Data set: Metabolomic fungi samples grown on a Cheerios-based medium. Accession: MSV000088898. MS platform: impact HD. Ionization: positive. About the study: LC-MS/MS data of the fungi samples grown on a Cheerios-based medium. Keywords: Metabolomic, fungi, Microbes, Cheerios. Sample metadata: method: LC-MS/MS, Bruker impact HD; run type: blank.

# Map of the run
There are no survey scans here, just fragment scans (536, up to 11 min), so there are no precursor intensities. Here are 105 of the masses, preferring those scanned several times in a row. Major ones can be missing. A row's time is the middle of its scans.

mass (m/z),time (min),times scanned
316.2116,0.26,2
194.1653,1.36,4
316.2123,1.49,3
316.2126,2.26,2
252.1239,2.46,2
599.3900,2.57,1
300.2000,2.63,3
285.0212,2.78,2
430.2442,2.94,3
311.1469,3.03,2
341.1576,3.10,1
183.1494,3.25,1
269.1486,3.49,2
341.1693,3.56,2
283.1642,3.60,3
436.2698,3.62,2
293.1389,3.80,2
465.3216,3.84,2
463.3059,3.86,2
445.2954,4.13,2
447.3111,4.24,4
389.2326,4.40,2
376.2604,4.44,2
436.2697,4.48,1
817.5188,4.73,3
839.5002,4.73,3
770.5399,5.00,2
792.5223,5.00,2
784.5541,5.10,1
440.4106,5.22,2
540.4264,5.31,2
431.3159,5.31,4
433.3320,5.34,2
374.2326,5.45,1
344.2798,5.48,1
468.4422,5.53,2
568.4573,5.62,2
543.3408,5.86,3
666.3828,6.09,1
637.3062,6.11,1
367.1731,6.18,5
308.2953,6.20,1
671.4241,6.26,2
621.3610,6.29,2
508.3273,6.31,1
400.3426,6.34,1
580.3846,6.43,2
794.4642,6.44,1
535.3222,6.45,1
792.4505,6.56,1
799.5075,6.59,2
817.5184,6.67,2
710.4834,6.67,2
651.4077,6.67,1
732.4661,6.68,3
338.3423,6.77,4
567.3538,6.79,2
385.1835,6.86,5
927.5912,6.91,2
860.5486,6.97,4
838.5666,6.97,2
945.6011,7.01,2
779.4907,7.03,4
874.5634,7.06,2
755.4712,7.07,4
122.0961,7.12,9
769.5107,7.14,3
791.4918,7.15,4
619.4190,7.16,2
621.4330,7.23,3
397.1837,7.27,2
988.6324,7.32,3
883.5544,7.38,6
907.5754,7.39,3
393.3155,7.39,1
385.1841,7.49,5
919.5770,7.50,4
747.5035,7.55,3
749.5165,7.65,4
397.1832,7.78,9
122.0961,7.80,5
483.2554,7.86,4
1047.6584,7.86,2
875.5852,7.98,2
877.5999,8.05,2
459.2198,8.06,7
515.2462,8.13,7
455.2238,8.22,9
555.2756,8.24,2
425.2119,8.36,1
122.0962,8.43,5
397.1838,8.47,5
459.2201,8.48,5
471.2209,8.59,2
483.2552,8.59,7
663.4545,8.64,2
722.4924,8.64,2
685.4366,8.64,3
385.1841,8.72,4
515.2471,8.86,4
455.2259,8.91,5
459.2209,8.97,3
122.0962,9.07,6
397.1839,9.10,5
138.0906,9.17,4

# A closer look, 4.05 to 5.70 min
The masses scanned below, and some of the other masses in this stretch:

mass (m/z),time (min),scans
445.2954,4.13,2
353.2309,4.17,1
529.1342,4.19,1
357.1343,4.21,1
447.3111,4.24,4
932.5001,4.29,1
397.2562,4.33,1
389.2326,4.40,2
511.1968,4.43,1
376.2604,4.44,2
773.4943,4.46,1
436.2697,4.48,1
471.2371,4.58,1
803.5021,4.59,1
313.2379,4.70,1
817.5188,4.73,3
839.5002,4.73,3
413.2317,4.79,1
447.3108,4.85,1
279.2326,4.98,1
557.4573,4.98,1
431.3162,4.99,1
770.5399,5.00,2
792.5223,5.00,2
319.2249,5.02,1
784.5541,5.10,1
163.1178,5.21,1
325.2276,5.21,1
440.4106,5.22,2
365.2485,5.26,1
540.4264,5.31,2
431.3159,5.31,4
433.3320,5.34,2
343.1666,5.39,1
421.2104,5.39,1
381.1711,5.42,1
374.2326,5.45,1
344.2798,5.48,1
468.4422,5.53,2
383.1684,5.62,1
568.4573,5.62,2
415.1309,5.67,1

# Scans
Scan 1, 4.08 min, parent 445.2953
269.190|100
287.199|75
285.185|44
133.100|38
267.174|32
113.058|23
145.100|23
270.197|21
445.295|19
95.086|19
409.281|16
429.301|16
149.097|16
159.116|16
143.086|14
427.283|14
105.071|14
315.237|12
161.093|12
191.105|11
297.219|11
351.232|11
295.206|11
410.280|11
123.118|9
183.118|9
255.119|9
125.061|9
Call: Tentative composition C27H41O5+. Confidence 0.88.
Annotated peaks: 95.086 C7H11+; 113.058 C6H9O2+; 123.118 C9H15+; 133.100 C10H13+; 143.086 C11H11+; 145.100 C11H13+; 159.116 C12H15+; 191.105 C12H15O2+; 267.174 C19H23O+; 269.190 C19H25O+; 285.185 C19H25O2+; 287.199 C19H27O2+; 295.206 C21H27O+; 297.219 C21H29O+; 351.232 C24H31O2+; 427.283 C27H39O4+ (loss of H2O); 445.295 C27H41O5+ (precursor)

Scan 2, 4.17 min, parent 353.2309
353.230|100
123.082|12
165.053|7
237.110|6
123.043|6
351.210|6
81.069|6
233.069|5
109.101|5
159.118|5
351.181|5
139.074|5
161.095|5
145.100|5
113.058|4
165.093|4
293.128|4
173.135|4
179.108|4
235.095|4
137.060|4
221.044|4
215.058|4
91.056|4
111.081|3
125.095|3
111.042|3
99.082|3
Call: Tentative composition C18H34NaO5+. This scan alone may not settle the call. Confidence 0.72.
Annotated peaks: 81.069 C6H9+; 109.101 C8H13+; 111.042 C4H8NaO2+; 111.081 C7H11O+; 113.058 C4H10NaO2+; 139.074 C8H11O2+; 145.100 C11H13+; 161.095 C11H13O+; 165.053 C7H10NaO3+; 179.108 C11H15O2+; 237.110 C11H18NaO4+; 353.230 C18H34NaO5+ (precursor)

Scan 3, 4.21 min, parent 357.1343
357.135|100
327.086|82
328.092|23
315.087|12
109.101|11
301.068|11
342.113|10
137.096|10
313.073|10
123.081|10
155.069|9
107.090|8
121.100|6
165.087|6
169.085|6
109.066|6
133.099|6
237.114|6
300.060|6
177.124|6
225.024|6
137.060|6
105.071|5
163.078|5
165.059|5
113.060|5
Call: Ion C20H21O6+, likely [M+H]+ of C20H20O6; structure open. Confidence 0.80.
Annotated peaks: 109.066 C7H9O+; 109.101 C8H13+; 113.060 C6H9O2+; 121.100 C9H13+; 123.081 C8H11O+; 137.096 C9H13O+; 155.069 C8H11O3+; 169.085 C9H13O3+; 301.068 C16H13O6+ (loss of C4H8); 315.087 C17H15O6+ (loss of C3H6); 327.086 C18H15O6+ (loss of C2H6); 357.135 C20H21O6+ (precursor)

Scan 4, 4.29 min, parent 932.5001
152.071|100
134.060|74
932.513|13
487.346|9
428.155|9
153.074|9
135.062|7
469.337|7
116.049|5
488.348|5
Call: Tentatively monodeglucosyl avenacin A-1, CNc1ccccc1C(=O)OC1CC2(C)C(O)CC3(C)C4(C)CCC5C(C)(CO)C(OC6OCC(O)C(O)C6OC6OC(CO)C(O)C(O)C6O)CCC5(C)C4CC4OC43C2CC1(C)C=O or a related isomer (C49H73NO16, [M+H]+). Confidence 0.52. Likely class: Prenol lipids.
Annotated peaks: 116.049 C8H6N+; 134.060 C8H8NO+; 152.071 C8H10NO2+; 428.155 C19H26NO10+; 469.337 C23H49O9+
Possible structures for C49H73NO16 [M+H]+ (probability): monodeglucosyl avenacin A-1, CNc1ccccc1C(=O)OC1CC2(C)C(O)CC3(C)C4(C)CCC5C(C)(CO)C(OC6OCC(O)C(O)C6OC6OC(CO)C(O)C(O)C6O)CCC5(C)C4CC4OC43C2CC1(C)C=O, p=0.13; CNc1ccccc1C(=O)OC1CC2(C)C(O)CC3(C)C4(C)CCC5C(C)(CO)C(OC6OCC(OC7OC(CO)C(O)C(O)C7O)C(O)C6O)CCC5(C)C4CC4OC43C2CC1(C)C=O, p=0.06; CNc1ccccc1C(=O)OC1CC2(C)C(O)CC3(C)C4(C)CCC5C(C)(C)C(OC6OCC(O)C(O)C6OC6OC(CO)C(O)C(O)C6O)CCC5(C)C4CC4OC43C2(O)CC1(C)C=O (in silico), p=0.05; other, p=0.76

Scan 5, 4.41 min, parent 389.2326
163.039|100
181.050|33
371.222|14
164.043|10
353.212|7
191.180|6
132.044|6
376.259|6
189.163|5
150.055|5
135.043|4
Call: Tentatively Mer-NF5003E, CC1CCC2C(C)(C)C(O)CCC2(C)C12Cc1c(O)cc(CO)c(C=O)c1O2 or a related isomer (C23H32O5, [M+H]+). Confidence 0.61.
Annotated peaks: 135.043 C8H7O2+; 163.039 C9H7O3+; 181.050 C9H9O4+; 189.163 C14H21+; 191.180 C14H23+; 353.212 C23H29O3+ (loss of 2 H2O); 371.222 C23H31O4+ (loss of H2O)
Possible structures for C23H32O5 [M+H]+ (probability): Mer-NF5003E, CC1CCC2C(C)(C)C(O)CCC2(C)C12Cc1c(O)cc(CO)c(C=O)c1O2, p=0.35; Myrothecisin D, CC1CCC2C(=CCC(O)C2(C)C)C1(C)Cc1c(O)cc(CO)c(C=O)c1O, p=0.19; CC1CCC2C(C)(C)C(O)CCC2(C)C12Cc1c(cc(CO)c(C=O)c1O)O2, p=0.13; other, p=0.33

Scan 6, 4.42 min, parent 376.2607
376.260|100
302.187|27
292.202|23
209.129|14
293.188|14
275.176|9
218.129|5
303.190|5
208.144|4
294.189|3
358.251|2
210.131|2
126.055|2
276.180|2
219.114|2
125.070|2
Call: [M+H]+ of C21H33N3O3, probably CC(C)(C)C(=O)Nc1cc(NC(=O)C(C)(C)C)cc(NC(=O)C(C)(C)C)c1. Confidence 0.71. Likely class: Benzene and substituted derivatives.
Annotated peaks: 125.070 C6H9N2O+; 126.055 C6H8NO2+; 208.144 C11H18N3O+; 209.129 C11H17N2O2+; 218.129 C12H16N3O+; 219.114 C12H15N2O2+; 275.176 C16H23N2O2+ (piece *c1cc(NC(=O)C(C)(C)C)cc(NC(=O)C(C)(C)C)c1); 292.202 C16H26N3O2+ (piece *Nc1cc(NC(=O)C(C)(C)C)cc(NC(=O)C(C)(C)C)c1); 302.187 C17H24N3O2+ (loss of C4H10O); 358.251 C21H32N3O2+ (loss of H2O); 376.260 C21H34N3O3+ (precursor)
Possible structures for C21H33N3O3 [M+H]+ (probability): CC(C)(C)C(=O)Nc1cc(NC(=O)C(C)(C)C)cc(NC(=O)C(C)(C)C)c1, p=0.71; other, p=0.29

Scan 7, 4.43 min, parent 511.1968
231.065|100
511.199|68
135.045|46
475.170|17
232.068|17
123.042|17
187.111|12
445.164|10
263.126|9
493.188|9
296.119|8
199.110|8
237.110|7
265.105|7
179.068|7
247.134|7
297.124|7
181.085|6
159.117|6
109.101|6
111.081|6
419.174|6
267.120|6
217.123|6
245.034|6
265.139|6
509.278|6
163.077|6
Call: Ion C28H31O9+, likely [M+H]+ of C28H30O9; structure open. This scan alone may not settle the call. Confidence 0.90.
Annotated peaks: 109.101 C8H13+; 111.081 C7H11O+; 135.045 C8H7O2+; 159.117 C12H15+; 181.085 C10H13O3+; 187.111 C13H15O+; 199.110 C14H15O+; 217.123 C14H17O2+; 231.065 C13H11O4+; 237.110 C13H17O4+; 247.134 C15H19O3+; 263.126 C15H19O4+; 265.105 C14H17O5+; 267.120 C14H19O5+; 445.164 C27H25O6+; 493.188 C28H29O8+ (loss of H2O); 511.199 C28H31O9+ (precursor)
Possible structures for C28H30O9 [M+H]+ (probability): Terreulactone A, COc1ccc(-c2cc3c(c(=O)o2)CC2(O)C(C)(CCC45OC(=O)C(OC)(C(=O)C24C)C5(C)C)O3)cc1, p=0.31; Millmerranone E, COc1ccc(-c2cc3c(c(=O)o2)CC2(O)C(C)(CCC4(O)C(C)(C)C5=C(OCO5)C(=O)C24C)O3)cc1, p=0.21; other, p=0.48

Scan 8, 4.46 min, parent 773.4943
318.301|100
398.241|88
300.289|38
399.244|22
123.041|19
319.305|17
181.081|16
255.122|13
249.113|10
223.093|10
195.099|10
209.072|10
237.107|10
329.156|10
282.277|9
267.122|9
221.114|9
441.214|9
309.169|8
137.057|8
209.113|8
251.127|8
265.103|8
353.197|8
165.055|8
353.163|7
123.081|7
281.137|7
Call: Elutes with scan 6, and the two masses fit one molecule, C21H33N3O3, as [M+H]+ there and [2M+Na]+ here. Tentatively CC(C)(C)C(=O)Nc1cc(NC(=O)C(C)(C)C)cc(NC(=O)C(C)(C)C)c1 (C21H33N3O3, [2M+Na]+). This ion alone may not settle the call. Confidence 0.60.
Annotated peaks: 123.081 C8H11O+; 165.055 C9H9O3+; 300.289 C18H38NO2+; 318.301 C18H40NO3+

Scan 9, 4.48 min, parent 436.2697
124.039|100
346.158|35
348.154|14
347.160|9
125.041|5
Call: Tentative composition C22H39NNaO6+. This ion alone may not settle the call. Confidence 0.78.
Annotated peaks: 124.039 C6H6NO2+

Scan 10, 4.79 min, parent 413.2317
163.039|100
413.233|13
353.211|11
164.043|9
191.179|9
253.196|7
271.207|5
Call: Tentatively Stachybotrysin B, CC(=O)OC1CCC2(C)C(CCC(C)C23Cc2c(O)cc(CO)c(C=O)c2O3)C1(C)C or a related isomer (C25H34O6, [M+H-H2O]+). Confidence 0.60.
Annotated peaks: 163.039 C9H7O3+; 191.179 C14H23+; 253.196 C19H25+; 271.207 C19H27O+; 353.211 C23H29O3+ (loss of C2H4O2); 413.233 C25H33O5+ (precursor)
Possible structures for C25H34O6 [M+H-H2O]+ (probability): Stachybotrysin B, CC(=O)OC1CCC2(C)C(CCC(C)C23Cc2c(O)cc(CO)c(C=O)c2O3)C1(C)C, p=0.06; Myrothecisin C, CC(=O)OC1CC=C2C(CCC(C)C2(C)Cc2c(O)cc(CO)c(C=O)c2O)C1(C)C, p=0.05; other, p=0.89

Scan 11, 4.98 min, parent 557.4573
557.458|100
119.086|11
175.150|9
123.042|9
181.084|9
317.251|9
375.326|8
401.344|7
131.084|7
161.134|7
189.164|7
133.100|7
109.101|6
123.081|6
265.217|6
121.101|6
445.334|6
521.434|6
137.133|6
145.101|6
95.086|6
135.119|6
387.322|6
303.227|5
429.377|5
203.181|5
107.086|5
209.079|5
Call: Tentative composition C36H61O4+. Confidence 0.56.
Annotated peaks: 95.086 C7H11+; 107.086 C8H11+; 109.101 C8H13+; 119.086 C9H11+; 121.101 C9H13+; 123.081 C8H11O+; 131.084 C10H11+; 133.100 C10H13+; 137.133 C10H17+; 145.101 C11H13+; 189.164 C14H21+; 265.217 C17H29O2+; 375.326 C25H43O2+; 387.322 C26H43O2+; 401.344 C27H45O2+; 521.434 C36H57O2+ (loss of 2 H2O); 557.458 C36H61O4+ (precursor)

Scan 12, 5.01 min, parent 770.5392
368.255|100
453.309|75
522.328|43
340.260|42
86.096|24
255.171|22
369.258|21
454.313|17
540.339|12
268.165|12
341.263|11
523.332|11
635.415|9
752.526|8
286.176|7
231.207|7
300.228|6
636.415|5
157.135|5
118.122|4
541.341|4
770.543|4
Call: Tentatively CCCCCCCC(=O)NCC(=O)NC(C)C(=O)NC(CC(C)C)C(=O)NC(C)(C)C(=O)NC(CO)C(=O)NC(C(=O)NC(CO)CC(C)C)C(C)CC or a related isomer (C38H71N7O9, [M+H]+). Confidence 0.52.
Annotated peaks: 86.096 C5H12N+; 118.122 C6H16NO+; 231.207 C12H27N2O2+; 255.171 C13H23N2O3+; 268.165 C13H22N3O3+; 300.228 C15H30N3O3+; 340.260 C18H34N3O3+; 453.309 C23H41N4O5+; 522.328 C26H44N5O6+; 540.339 C26H46N5O7+; 752.526 C38H70N7O8+ (loss of H2O); 770.543 C38H72N7O9+ (precursor)
Possible structures for C38H71N7O9 [M+H]+ (probability): CCCCCCCC(=O)NCC(=O)NC(C)C(=O)NC(CC(C)C)C(=O)NC(C)(C)C(=O)NC(CO)C(=O)NC(C(=O)NC(CO)CC(C)C)C(C)CC, p=0.23; other, p=0.77

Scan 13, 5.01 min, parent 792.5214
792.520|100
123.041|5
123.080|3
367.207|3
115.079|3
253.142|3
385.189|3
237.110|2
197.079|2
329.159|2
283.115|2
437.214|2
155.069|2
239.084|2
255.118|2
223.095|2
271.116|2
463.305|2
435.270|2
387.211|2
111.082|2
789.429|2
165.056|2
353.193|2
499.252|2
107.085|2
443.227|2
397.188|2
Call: Comes out with scan 12, and together they fit one molecule, C38H71N7O9, as [M+H]+ there and [M+Na]+ here. Tentatively CCCCCCCC(=O)NCC(=O)NC(C)C(=O)NC(CC(C)C)C(=O)NC(C)(C)C(=O)NC(CO)C(=O)NC(C(=O)NC(CO)CC(C)C)C(C)CC or a related isomer (C38H71N7O9, [M+Na]+). This ion alone may not settle the call. Confidence 0.52.
Annotated peaks: 107.085 C8H11+; 123.080 C8H11O+; 499.252 C21H35N6O8+; 792.520 C38H71N7NaO9+ (precursor)

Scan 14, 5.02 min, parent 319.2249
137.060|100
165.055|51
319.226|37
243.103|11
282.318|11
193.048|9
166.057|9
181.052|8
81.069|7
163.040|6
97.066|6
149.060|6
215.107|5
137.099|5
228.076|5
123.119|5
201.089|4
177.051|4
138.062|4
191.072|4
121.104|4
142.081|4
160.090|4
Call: Tentative composition C20H31O3+. This scan alone may not settle the call. Confidence 0.72.
Annotated peaks: 81.069 C6H9+; 97.066 C6H9O+; 149.060 C9H9O2+; 165.055 C9H9O3+; 319.226 C20H31O3+ (precursor)
Possible structures for C20H30O3 [M+H]+ (probability): CC1CC2=CC(=O)CCC2(C)C2C(O)CC3(C)C(O)CCC3C12, p=0.08; CC12CCC(=O)C=C1CCC1C2CCC2(C)C1CC(O)C2(C)O, p=0.03; CC1CCC2C3CCC4=CC(=O)CCC4(C)C3CCC12C(O)O, p=0.03; CC12CCC(=O)C=C1CCC1C2C(CO)CC2(C)C(O)CCC12, p=0.03; other, p=0.83

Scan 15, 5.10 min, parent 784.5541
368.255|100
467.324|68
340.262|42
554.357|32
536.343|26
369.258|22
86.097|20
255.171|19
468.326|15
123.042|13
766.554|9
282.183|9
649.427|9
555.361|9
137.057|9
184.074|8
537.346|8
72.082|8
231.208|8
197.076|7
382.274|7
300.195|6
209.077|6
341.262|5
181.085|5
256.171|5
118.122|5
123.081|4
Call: Tentatively CCCCCCCC(=O)NCC(=O)NC(C)C(=O)NC(CC(C)C)C(=O)NC(C)(CC)C(=O)NC(CO)C(=O)NC(C(=O)NC(CO)CC(C)C)C(C)CC or a related isomer (C39H73N7O9, [M+H]+). Confidence 0.52. Likely class: Polypeptides.
Annotated peaks: 72.082 C4H10N+; 86.097 C5H12N+; 118.122 C6H16NO+; 123.081 C8H11O+; 181.085 C10H13O3+; 197.076 C5H13N2O6+; 255.171 C13H23N2O3+; 340.262 C23H34NO+; 554.357 C27H48N5O7+
Possible structures for C39H73N7O9 [M+H]+ (probability): CCCCCCCC(=O)NCC(=O)NC(C)C(=O)NC(CC(C)C)C(=O)NC(C)(CC)C(=O)NC(CO)C(=O)NC(C(=O)NC(CO)CC(C)C)C(C)CC, p=0.26; other, p=0.74

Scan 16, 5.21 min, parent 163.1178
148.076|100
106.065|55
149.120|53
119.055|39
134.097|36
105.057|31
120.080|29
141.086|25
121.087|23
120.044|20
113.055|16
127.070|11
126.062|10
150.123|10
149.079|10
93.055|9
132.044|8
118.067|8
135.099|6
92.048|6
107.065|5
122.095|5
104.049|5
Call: Formula: undetermined. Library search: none.

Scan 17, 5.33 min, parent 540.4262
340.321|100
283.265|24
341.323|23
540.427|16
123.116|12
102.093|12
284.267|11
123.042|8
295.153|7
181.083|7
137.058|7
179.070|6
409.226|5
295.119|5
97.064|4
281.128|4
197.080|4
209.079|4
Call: Ion C31H58NO6+, likely [M+H]+ of C31H57NO6; structure open. Confidence 0.77. Likely class: Fatty Acyls.
Annotated peaks: 97.064 C6H9O+; 123.116 C9H15+; 179.070 C10H11O3+; 197.080 C10H13O4+; 283.265 C18H35O2+; 295.153 C16H23O5+; 340.321 C21H42NO2+; 540.427 C31H58NO6+ (precursor)
Possible structures for C31H57NO6 [M+H]+ (probability): CCCCCCCCCCCCCCCC(=O)OCCN1C(C)(C)CC(OC(=O)CCC(=O)O)CC1(C)C (in silico), p=0.23; other, p=0.77

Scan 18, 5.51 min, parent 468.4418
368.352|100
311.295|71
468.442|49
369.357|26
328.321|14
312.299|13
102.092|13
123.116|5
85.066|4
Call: Tentatively CCCCCCCCCCCCCCCCCC(=O)OCCN1C(C)(C)CC(O)CC1(C)C or a related isomer (C29H57NO3, [M+H]+). Confidence 0.63. Likely class: Fatty Acyls.
Annotated peaks: 85.066 C5H9O+; 102.092 C5H12NO+; 123.116 C9H15+; 311.295 C20H39O2+; 328.321 C20H42NO2+; 368.352 C23H46NO2+; 468.442 C29H58NO3+ (precursor)

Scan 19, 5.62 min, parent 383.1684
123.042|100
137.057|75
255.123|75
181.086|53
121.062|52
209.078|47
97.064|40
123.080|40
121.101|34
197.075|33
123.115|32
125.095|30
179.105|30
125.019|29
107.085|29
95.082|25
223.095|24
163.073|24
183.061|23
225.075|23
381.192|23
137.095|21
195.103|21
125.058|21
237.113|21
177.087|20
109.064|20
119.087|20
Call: Tentative composition C19H27O8+. This scan alone may not settle the call. Much of the strong signal is not assigned to this ion.

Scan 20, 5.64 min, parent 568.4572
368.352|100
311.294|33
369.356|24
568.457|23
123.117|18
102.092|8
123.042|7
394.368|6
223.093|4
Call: Ion C33H62NO6+, likely [M+H]+ of C33H61NO6; structure open. Confidence 0.82.
Annotated peaks: 102.092 C5H12NO+; 123.117 C9H15+; 311.294 C20H39O2+; 368.352 C23H46NO2+; 394.368 C25H48NO2+; 568.457 C33H62NO6+ (precursor)
Possible structures for C33H61NO6 [M+H]+ (probability): CCCCCCCCCCCCCCCCCC(=O)OCCN1C(C)(C)CC(OC(=O)CCC(=O)O)CC1(C)C (in silico), p=0.21; other, p=0.79

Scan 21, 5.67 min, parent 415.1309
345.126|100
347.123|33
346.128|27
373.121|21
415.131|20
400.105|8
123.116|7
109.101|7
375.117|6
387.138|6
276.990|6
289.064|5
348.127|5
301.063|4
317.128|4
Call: Ion C23H24ClO5+, likely [M+H]+ of C23H23ClO5; structure open. Confidence 0.76.
Annotated peaks: 109.101 C8H13+; 123.116 C9H15+; 276.990 C13H6ClO5+; 289.064 C16H14ClO3+; 301.063 C17H14ClO3+; 317.128 C19H22ClO2+ (loss of C4H2O3); 345.126 C20H22ClO3+ (loss of C3H2O2); 373.121 C21H22ClO4+ (loss of C2H2O); 387.138 C22H24ClO4+ (loss of CO); 415.131 C23H24ClO5+ (precursor)
Possible structures for C23H23ClO5 [M+H]+ (probability): Rubrorotiorin, CCC(C)C=C(C)C=CC1=CC2=C(Cl)C(=O)C3(C)OC(=O)C(C(C)=O)=C3C2=CO1, p=0.35; CCC(C)C=C(C)C=CC1=CC2=C(Cl)C3=C(C(C)=O)C(=O)OC3(C)C(=O)C2=CO1, p=0.16; other, p=0.49

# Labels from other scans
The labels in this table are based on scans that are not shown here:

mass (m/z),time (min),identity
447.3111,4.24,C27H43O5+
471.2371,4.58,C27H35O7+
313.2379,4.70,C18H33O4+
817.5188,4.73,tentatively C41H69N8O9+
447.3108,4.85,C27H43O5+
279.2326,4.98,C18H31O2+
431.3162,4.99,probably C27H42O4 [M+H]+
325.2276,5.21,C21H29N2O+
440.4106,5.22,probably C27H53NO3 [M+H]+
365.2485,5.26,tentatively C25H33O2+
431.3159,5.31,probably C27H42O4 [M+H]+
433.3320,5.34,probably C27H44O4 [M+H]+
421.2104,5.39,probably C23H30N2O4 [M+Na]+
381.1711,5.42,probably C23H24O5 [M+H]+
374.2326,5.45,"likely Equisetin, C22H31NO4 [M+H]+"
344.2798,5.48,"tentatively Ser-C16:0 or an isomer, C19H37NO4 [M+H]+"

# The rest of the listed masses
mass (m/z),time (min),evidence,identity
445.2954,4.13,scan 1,tentatively C27H41O5+
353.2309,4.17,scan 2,tentatively C18H34NaO5+
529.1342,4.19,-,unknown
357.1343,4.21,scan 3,probably C20H20O6 [M+H]+
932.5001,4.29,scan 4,"tentatively monodeglucosyl avenacin A-1 or an isomer, C49H73NO16 [M+H]+"
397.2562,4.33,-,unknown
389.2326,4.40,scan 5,"tentatively Mer-NF5003E or an isomer, C23H32O5 [M+H]+"
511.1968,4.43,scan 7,probably C28H30O9 [M+H]+
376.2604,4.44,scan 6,"likely CC(C)(C)C(=O)Nc1cc(NC(=O)C(C)(C)C)cc(NC(=O)C(C)(C)C)c1, C21H33N3O3 [M+H]+, usually a lab contaminant"
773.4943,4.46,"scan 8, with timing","probably [2M+Na]+ of the molecule that gives 376.2604 (C21H33N3O3), usually a lab contaminant"
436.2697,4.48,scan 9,tentatively C22H39NNaO6+
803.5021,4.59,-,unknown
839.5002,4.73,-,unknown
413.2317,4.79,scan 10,"tentatively Stachybotrysin B or an isomer, C25H34O6 [M+H-H2O]+"
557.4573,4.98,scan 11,tentatively C36H61O4+
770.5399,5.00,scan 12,"tentatively CCCCCCCC(=O)NCC(=O)NC(C)C(=O)NC(CC(C)C)C(=O)NC(C)(C)C(=O)NC(CO)C(=O)NC(C(=O)NC(CO)CC(C)C)C(C)CC or an isomer, C38H71N7O9 [M+H]+"
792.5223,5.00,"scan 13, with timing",probably [M+Na]+ of the molecule that gives 770.5399 (C38H71N7O9)
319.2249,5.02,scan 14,tentatively C20H31O3+
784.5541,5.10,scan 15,"tentatively CCCCCCCC(=O)NCC(=O)NC(C)C(=O)NC(CC(C)C)C(=O)NC(C)(CC)C(=O)NC(CO)C(=O)NC(C(=O)NC(CO)CC(C)C)C(C)CC or an isomer, C39H73N7O9 [M+H]+"
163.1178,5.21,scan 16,unknown
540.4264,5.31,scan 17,probably C31H57NO6 [M+H]+
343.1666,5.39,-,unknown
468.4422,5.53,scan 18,"tentatively CCCCCCCCCCCCCCCCCC(=O)OCCN1C(C)(C)CC(O)CC1(C)C or an isomer, C29H57NO3 [M+H]+, usually a lab contaminant"
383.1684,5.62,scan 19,tentatively C19H27O8+ (the spectrum may be mixed)
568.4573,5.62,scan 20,probably C33H61NO6 [M+H]+
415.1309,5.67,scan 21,probably C23H23ClO5 [M+H]+

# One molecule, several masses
- At 4.44 min, 2 masses probably come from one molecule, likely CC(C)(C)C(=O)Nc1cc(NC(=O)C(C)(C)C)cc(NC(=O)C(C)(C)C)c1 (C21H33N3O3), usually a lab contaminant: 376.2604 [M+H]+ and 773.4943 [2M+Na]+.
- At 5.00 min, 2 masses probably come from one molecule, tentatively CCCCCCCC(=O)NCC(=O)NC(C)C(=O)NC(CC(C)C)C(=O)NC(C)(C)C(=O)NC(CO)C(=O)NC(C(=O)NC(CO)CC(C)C)C(C)CC or an isomer (C38H71N7O9): 770.5399 [M+H]+ and 792.5223 [M+Na]+.